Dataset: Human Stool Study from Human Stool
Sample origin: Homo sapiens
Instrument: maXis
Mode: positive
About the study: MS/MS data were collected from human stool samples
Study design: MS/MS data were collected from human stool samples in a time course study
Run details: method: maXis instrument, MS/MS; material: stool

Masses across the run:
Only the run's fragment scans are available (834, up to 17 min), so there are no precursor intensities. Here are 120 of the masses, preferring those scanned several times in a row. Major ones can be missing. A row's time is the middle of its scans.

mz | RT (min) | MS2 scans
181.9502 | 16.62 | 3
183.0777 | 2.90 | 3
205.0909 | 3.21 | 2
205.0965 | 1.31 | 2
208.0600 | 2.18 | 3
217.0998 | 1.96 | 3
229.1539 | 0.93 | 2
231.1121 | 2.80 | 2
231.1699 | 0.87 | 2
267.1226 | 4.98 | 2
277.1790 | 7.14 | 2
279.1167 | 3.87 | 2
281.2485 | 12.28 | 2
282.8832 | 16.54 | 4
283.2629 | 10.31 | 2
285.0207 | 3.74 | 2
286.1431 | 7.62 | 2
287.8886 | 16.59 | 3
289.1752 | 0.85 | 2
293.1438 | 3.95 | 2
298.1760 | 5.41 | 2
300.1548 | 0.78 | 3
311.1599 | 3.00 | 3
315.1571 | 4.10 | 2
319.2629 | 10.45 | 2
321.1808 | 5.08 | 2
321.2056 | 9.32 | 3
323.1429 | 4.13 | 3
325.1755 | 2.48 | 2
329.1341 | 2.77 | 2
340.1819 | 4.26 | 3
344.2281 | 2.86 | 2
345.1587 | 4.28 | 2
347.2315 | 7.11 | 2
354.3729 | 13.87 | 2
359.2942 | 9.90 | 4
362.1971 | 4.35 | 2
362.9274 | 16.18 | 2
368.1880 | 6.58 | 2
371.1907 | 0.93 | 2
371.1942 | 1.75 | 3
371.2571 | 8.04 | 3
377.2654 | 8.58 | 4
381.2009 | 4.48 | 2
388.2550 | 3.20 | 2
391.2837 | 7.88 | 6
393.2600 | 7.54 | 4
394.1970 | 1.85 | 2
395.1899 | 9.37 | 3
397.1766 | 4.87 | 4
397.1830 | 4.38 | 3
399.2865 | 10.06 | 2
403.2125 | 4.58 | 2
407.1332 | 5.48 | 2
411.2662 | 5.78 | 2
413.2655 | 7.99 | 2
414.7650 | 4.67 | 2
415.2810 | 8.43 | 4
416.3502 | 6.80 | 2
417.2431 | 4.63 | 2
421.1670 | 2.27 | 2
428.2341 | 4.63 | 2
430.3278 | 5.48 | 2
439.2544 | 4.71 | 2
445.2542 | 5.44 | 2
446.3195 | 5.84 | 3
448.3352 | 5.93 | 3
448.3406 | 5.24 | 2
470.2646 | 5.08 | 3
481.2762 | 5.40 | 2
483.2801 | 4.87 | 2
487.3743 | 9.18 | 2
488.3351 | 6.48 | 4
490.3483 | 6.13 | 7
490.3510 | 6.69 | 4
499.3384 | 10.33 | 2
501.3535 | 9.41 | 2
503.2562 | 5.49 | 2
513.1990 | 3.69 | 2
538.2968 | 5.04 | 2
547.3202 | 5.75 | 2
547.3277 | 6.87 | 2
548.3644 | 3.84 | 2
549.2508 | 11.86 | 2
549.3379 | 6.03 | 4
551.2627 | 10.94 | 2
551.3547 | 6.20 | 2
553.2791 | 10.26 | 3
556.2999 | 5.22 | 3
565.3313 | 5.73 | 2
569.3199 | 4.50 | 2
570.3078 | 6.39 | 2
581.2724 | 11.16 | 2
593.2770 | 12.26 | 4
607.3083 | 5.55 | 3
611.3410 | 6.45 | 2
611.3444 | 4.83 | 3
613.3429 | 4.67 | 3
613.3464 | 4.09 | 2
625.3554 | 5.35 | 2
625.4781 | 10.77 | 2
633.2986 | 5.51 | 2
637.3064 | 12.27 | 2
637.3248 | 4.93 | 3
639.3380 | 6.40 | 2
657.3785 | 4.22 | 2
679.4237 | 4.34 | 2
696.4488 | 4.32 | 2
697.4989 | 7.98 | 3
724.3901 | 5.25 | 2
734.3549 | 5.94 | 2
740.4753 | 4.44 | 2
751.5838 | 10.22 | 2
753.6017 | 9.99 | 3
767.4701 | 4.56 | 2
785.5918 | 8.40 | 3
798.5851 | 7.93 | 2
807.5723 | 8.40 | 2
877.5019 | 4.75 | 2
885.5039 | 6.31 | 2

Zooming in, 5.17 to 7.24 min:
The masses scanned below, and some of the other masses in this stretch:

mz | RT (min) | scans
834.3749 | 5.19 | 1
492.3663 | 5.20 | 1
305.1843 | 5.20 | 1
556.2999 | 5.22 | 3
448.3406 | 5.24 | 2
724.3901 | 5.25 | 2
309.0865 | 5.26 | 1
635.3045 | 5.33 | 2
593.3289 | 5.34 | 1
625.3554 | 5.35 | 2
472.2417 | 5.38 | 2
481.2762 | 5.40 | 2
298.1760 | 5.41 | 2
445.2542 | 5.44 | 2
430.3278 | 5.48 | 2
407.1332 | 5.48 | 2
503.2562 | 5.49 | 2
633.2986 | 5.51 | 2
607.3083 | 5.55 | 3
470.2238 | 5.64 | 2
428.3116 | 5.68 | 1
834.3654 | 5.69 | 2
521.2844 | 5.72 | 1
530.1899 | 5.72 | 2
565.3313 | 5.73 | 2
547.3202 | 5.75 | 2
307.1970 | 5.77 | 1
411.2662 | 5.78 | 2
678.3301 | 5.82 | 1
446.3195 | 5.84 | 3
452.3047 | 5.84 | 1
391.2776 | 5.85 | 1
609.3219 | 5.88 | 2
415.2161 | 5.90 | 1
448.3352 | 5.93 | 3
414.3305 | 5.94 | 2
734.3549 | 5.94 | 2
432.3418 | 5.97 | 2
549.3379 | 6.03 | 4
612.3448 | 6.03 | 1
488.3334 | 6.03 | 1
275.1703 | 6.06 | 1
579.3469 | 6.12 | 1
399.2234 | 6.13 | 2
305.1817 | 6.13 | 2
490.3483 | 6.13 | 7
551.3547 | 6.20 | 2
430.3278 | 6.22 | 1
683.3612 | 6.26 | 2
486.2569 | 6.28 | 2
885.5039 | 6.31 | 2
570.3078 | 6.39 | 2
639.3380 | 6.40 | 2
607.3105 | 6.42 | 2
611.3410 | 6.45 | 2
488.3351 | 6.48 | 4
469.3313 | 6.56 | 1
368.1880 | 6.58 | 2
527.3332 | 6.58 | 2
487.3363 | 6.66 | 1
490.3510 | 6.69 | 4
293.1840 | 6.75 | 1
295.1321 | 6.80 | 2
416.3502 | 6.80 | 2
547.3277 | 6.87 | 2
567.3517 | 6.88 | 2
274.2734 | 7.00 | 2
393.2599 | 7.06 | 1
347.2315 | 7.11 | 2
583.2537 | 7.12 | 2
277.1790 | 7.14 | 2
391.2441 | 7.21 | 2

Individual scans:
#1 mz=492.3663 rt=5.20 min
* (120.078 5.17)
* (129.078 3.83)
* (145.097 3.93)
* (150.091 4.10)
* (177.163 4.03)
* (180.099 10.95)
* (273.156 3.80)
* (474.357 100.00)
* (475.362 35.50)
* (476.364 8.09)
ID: Mass differences fit H2O to 474.357. Best ion formula, uncertain: C29H50NO5+.

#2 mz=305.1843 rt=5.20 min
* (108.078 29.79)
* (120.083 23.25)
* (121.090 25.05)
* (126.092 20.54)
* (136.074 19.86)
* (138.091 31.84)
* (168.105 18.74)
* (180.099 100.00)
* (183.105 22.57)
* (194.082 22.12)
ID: Small ions: 138.091 C8H12NO+. Formula: undetermined. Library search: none.

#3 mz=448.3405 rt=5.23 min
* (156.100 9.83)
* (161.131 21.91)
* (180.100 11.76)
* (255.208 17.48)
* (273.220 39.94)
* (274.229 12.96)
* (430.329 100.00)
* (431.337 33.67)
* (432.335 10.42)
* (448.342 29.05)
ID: The ion is C27H46NO4+.

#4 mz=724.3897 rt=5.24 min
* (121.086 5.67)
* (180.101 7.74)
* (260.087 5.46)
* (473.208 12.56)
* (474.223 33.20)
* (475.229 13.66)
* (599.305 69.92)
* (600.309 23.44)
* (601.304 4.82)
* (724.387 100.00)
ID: Small ions: 121.086 C5H13O3+. Formula: undetermined. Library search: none.

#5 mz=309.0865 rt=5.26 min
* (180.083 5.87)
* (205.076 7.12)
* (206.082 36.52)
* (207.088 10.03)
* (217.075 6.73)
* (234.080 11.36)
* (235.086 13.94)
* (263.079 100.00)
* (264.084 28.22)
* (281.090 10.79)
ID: Mass differences fit C2H2O3 to 235.086. [M+H]+ of C17H12N2O4, probably Flazin, O=C(O)c1cc2c([nH]c3ccccc32)c(-c2ccc(CO)o2)n1.
Ranked candidates for C17H12N2O4 [M+H]+:
- 0.78 Flazin, O=C(O)c1cc2c([nH]c3ccccc32)c(-c2ccc(CO)o2)n1
- 0.22 something else

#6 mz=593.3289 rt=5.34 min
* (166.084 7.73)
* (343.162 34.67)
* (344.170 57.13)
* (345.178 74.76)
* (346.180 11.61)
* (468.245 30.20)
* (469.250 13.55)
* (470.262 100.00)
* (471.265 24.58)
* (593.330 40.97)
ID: Ion C33H45N4O6+, likely [M+H]+ of C33H44N4O6; structure open.
Ranked candidates for C33H44N4O6 [M+H]+:
- 0.49 Urobilinogen, CCC1=C(C)C(Cc2[nH]c(Cc3[nH]c(CC4NC(=O)C(C)=C4CC)c(C)c3CCC(=O)O)c(CCC(=O)O)c2C)NC1=O
- 0.03 CCC1=C(C)C(Cc2[nH]c(Cc3[nH]c(CC4NC(=O)C(CC)=C4C)c(C)c3CCC(=O)O)c(CCC(=O)O)c2C)NC1=O
- 0.03 CCC=C(C)C(Cc1[nH]c(C=C2N=C(CC3NC(=O)C(C)=C3CC)C(C)=C2CCC(=O)O)c(CCC(=O)O)c1C)NC=O
- 0.45 something else

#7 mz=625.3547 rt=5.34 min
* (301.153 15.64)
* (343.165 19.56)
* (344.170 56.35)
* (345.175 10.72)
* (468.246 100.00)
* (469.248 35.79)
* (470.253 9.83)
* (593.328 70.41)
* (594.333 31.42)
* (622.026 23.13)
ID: Ion C34H49N4O7+, likely [M+H]+ of C34H48N4O7; structure open. Class: Tetrapyrroles and derivatives.

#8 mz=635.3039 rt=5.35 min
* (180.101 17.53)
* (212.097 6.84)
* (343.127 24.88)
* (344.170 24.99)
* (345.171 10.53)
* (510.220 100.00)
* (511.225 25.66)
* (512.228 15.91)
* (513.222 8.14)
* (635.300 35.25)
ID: Best ion formula, uncertain: C34H43N4O8+. The call may need more than this one scan.

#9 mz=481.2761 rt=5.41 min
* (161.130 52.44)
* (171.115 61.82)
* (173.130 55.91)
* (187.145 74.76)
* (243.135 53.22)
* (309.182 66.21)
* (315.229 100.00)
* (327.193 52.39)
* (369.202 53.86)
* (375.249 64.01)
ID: Best ion formula, uncertain: C26H41O8+. This scan alone may not settle the call. Some main peaks are unassigned, so the spectrum may be mixed.

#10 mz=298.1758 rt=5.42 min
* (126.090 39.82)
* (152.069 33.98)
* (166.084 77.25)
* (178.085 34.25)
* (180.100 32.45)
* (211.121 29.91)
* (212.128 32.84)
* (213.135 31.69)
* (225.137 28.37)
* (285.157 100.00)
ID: Formula: undetermined. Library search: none.

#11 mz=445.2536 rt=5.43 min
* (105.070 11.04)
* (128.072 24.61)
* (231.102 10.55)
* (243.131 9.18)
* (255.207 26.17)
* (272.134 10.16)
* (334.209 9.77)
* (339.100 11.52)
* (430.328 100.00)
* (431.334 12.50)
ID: Small ions: 105.070 C8H9+. Formula: undetermined. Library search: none.

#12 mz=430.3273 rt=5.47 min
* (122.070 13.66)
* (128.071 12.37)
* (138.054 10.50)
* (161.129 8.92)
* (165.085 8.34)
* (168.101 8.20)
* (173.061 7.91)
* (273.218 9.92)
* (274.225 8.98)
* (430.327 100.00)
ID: Best ion formula, uncertain: C27H44NO3+. This scan alone may not settle the call.

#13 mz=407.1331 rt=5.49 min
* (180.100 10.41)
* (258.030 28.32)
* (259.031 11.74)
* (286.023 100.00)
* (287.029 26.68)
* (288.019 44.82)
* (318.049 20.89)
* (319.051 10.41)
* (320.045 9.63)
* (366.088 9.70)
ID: Best ion formula, uncertain: C20H24ClN2O5+. This scan alone may not settle the call. Some main peaks are unassigned, so the spectrum may be mixed.

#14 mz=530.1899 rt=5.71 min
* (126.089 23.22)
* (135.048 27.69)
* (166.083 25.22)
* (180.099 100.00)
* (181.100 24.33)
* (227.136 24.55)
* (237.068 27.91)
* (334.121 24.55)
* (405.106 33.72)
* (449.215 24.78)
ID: Formula: undetermined. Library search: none.

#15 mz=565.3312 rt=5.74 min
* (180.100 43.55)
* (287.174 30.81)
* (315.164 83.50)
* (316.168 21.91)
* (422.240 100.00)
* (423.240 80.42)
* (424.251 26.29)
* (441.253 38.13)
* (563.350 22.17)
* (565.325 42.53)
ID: Formula: undetermined. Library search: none.

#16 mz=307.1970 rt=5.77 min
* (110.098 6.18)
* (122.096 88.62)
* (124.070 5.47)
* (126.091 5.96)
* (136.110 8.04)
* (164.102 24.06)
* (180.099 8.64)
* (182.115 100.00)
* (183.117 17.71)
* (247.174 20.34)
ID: Small ions: 126.091 C7H12NO+, 122.096 C8H12N+. Formula: undetermined. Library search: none.

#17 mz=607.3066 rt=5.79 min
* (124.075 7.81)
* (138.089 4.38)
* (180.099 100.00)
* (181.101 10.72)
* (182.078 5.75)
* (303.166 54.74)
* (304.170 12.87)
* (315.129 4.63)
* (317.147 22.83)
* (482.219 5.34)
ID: Ion C33H43N4O7+, likely [M+H]+ of C33H42N4O7; structure open.

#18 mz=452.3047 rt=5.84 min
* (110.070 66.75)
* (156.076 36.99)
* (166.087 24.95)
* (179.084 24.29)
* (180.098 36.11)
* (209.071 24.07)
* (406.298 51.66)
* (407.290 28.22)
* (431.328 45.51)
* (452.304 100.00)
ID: Mass differences fit CH2O2 to 406.298. Small ions: 156.076 C6H10N3O2+, 110.070 C5H8N3+. Formula: undetermined. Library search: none.

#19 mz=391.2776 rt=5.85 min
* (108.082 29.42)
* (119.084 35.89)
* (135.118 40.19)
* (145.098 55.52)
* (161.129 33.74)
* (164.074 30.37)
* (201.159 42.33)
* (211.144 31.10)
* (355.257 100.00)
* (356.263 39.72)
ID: Mass differences fit 2 H2O to 355.257. Formula: undetermined. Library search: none.

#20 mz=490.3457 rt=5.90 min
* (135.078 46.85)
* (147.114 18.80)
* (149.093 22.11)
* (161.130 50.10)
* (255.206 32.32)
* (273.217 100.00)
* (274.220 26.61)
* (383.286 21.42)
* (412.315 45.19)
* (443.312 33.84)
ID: Formula: undetermined. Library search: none.

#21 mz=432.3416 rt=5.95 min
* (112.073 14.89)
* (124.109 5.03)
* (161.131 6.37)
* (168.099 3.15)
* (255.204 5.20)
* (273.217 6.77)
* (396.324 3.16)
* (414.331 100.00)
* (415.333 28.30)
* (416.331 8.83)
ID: Mass differences fit H2O to 414.331. Tentative formulas, best first: C22H46N3O5+, score 0.53. If right, neutral C22H45N3O5, [M+H]+. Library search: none.

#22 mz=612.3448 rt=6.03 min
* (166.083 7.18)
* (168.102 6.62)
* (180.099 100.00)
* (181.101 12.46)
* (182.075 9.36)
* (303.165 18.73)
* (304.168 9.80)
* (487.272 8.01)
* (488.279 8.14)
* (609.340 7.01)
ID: Small ions: 168.102 C9H14NO2+. Formula: undetermined. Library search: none.

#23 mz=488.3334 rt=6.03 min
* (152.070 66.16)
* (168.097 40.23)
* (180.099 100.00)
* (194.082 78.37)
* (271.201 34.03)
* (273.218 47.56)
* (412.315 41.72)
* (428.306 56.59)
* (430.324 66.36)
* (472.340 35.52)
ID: Best ion formula, uncertain: C29H46NO5+. This scan alone may not settle the call. Some main peaks are unassigned, so the spectrum may be mixed.

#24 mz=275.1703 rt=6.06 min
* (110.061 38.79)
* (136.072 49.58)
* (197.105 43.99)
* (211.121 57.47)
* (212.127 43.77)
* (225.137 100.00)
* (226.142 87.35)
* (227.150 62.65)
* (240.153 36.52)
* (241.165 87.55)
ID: Small ions: 110.061 C6H8NO+. Formula: undetermined. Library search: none.

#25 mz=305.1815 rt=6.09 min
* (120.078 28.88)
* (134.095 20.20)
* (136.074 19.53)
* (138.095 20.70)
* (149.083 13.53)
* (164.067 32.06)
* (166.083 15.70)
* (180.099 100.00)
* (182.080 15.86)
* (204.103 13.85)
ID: Small ions: 134.095 C9H12N+. Formula: undetermined. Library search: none.

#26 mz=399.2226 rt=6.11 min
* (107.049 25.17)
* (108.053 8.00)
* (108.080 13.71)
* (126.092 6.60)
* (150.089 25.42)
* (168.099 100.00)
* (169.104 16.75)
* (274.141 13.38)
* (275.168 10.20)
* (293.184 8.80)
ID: Small ions: 126.092 C7H12NO+, 108.080 C7H10N+. Formula: undetermined. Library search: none.

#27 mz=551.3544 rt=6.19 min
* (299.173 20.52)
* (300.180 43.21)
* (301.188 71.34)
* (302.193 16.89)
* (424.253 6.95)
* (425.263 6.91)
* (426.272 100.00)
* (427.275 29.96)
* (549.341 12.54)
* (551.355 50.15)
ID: Best ion formula, uncertain: C32H47N4O4+.

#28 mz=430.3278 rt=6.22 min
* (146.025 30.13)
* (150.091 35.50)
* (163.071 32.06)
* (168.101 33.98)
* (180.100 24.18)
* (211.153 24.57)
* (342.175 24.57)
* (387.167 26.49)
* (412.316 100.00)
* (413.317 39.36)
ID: Mass differences fit H2O to 412.316. Best ion formula, uncertain: C27H44NO3+. This scan alone may not settle the call. Some main peaks are unassigned, so the spectrum may be mixed.

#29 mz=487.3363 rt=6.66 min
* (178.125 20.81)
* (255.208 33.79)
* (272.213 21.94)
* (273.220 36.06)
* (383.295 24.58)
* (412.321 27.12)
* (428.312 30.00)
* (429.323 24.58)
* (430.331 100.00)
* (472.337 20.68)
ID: Formula: undetermined. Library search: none.

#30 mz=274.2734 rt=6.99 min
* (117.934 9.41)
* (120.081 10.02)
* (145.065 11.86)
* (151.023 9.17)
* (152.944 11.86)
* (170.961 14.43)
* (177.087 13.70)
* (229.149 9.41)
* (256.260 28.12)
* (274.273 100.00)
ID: The ion is C16H36NO2+.

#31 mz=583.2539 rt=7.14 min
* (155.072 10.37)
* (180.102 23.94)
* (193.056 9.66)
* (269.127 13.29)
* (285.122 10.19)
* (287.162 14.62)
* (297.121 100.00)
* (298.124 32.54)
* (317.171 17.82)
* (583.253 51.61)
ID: Ion C33H35N4O6+, likely [M+H]+ of C33H34N4O6; structure open.

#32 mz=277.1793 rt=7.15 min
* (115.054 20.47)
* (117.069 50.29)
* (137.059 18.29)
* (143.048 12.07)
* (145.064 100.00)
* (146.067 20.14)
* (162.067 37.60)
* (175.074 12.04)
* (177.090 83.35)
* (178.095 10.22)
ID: The ion is C17H25O3+.

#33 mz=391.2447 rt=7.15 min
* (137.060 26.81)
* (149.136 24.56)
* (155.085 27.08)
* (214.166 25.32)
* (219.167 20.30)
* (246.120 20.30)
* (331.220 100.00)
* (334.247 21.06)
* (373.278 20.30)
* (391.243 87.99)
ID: Small ions: 155.085 C12H11+, 137.060 C8H9O2+. Formula: undetermined. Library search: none.

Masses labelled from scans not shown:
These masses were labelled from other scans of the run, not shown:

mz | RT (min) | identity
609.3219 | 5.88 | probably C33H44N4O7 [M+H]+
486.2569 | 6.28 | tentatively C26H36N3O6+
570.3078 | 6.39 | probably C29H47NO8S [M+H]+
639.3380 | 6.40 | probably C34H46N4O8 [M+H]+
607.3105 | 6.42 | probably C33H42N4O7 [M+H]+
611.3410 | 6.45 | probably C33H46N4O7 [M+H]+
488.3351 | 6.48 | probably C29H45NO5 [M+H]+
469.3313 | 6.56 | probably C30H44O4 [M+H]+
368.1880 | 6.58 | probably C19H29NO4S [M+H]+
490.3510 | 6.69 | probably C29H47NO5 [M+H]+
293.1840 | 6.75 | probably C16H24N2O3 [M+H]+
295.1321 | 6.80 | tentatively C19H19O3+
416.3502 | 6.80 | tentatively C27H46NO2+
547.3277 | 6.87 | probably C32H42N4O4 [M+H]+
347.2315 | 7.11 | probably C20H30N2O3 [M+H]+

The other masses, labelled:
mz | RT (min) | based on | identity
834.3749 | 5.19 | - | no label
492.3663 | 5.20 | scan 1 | tentatively C29H50NO5+
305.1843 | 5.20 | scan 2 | no label
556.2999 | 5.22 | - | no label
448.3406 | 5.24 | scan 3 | C27H46NO4+
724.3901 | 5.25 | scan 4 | no label
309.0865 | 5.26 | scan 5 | likely Flazin, C17H12N2O4 [M+H]+
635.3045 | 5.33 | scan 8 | tentatively C34H43N4O8+
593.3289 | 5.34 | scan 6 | probably C33H44N4O6 [M+H]+
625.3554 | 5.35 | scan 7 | probably C34H48N4O7 [M+H]+
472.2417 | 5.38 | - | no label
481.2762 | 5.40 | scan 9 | tentatively C26H41O8+ (the spectrum may be mixed)
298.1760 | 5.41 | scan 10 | no label
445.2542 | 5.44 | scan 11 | no label
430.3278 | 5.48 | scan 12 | tentatively C27H44NO3+
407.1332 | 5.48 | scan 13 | tentatively C20H24ClN2O5+ (the spectrum may be mixed)
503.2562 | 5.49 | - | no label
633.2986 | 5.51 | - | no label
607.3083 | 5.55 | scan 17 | probably C33H42N4O7 [M+H]+
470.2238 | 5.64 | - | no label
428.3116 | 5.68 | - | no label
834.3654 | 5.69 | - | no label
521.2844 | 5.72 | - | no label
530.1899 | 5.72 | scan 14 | no label
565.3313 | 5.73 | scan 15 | no label
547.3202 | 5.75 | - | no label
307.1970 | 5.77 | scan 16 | no label
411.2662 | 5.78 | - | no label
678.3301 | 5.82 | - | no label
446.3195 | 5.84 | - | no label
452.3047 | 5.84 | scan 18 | no label
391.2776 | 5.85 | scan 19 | no label
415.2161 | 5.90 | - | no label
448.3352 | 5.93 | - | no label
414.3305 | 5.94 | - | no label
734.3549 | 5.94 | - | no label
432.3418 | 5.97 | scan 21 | no label
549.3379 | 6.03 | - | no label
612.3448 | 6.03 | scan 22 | no label
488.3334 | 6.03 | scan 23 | tentatively C29H46NO5+ (the spectrum may be mixed)
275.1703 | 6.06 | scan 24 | no label
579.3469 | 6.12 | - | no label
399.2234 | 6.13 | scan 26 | no label
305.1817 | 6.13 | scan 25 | no label
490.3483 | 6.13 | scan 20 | no label
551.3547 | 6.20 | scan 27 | tentatively C32H47N4O4+
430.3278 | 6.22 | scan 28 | tentatively C27H44NO3+ (the spectrum may be mixed)
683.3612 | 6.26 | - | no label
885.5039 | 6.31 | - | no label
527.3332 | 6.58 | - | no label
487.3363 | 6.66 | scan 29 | no label
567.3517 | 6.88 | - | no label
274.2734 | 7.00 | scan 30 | probably C16H36NO2+
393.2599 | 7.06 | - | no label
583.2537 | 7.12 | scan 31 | probably C33H34N4O6 [M+H]+
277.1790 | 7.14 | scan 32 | C17H25O3+
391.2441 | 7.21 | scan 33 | no label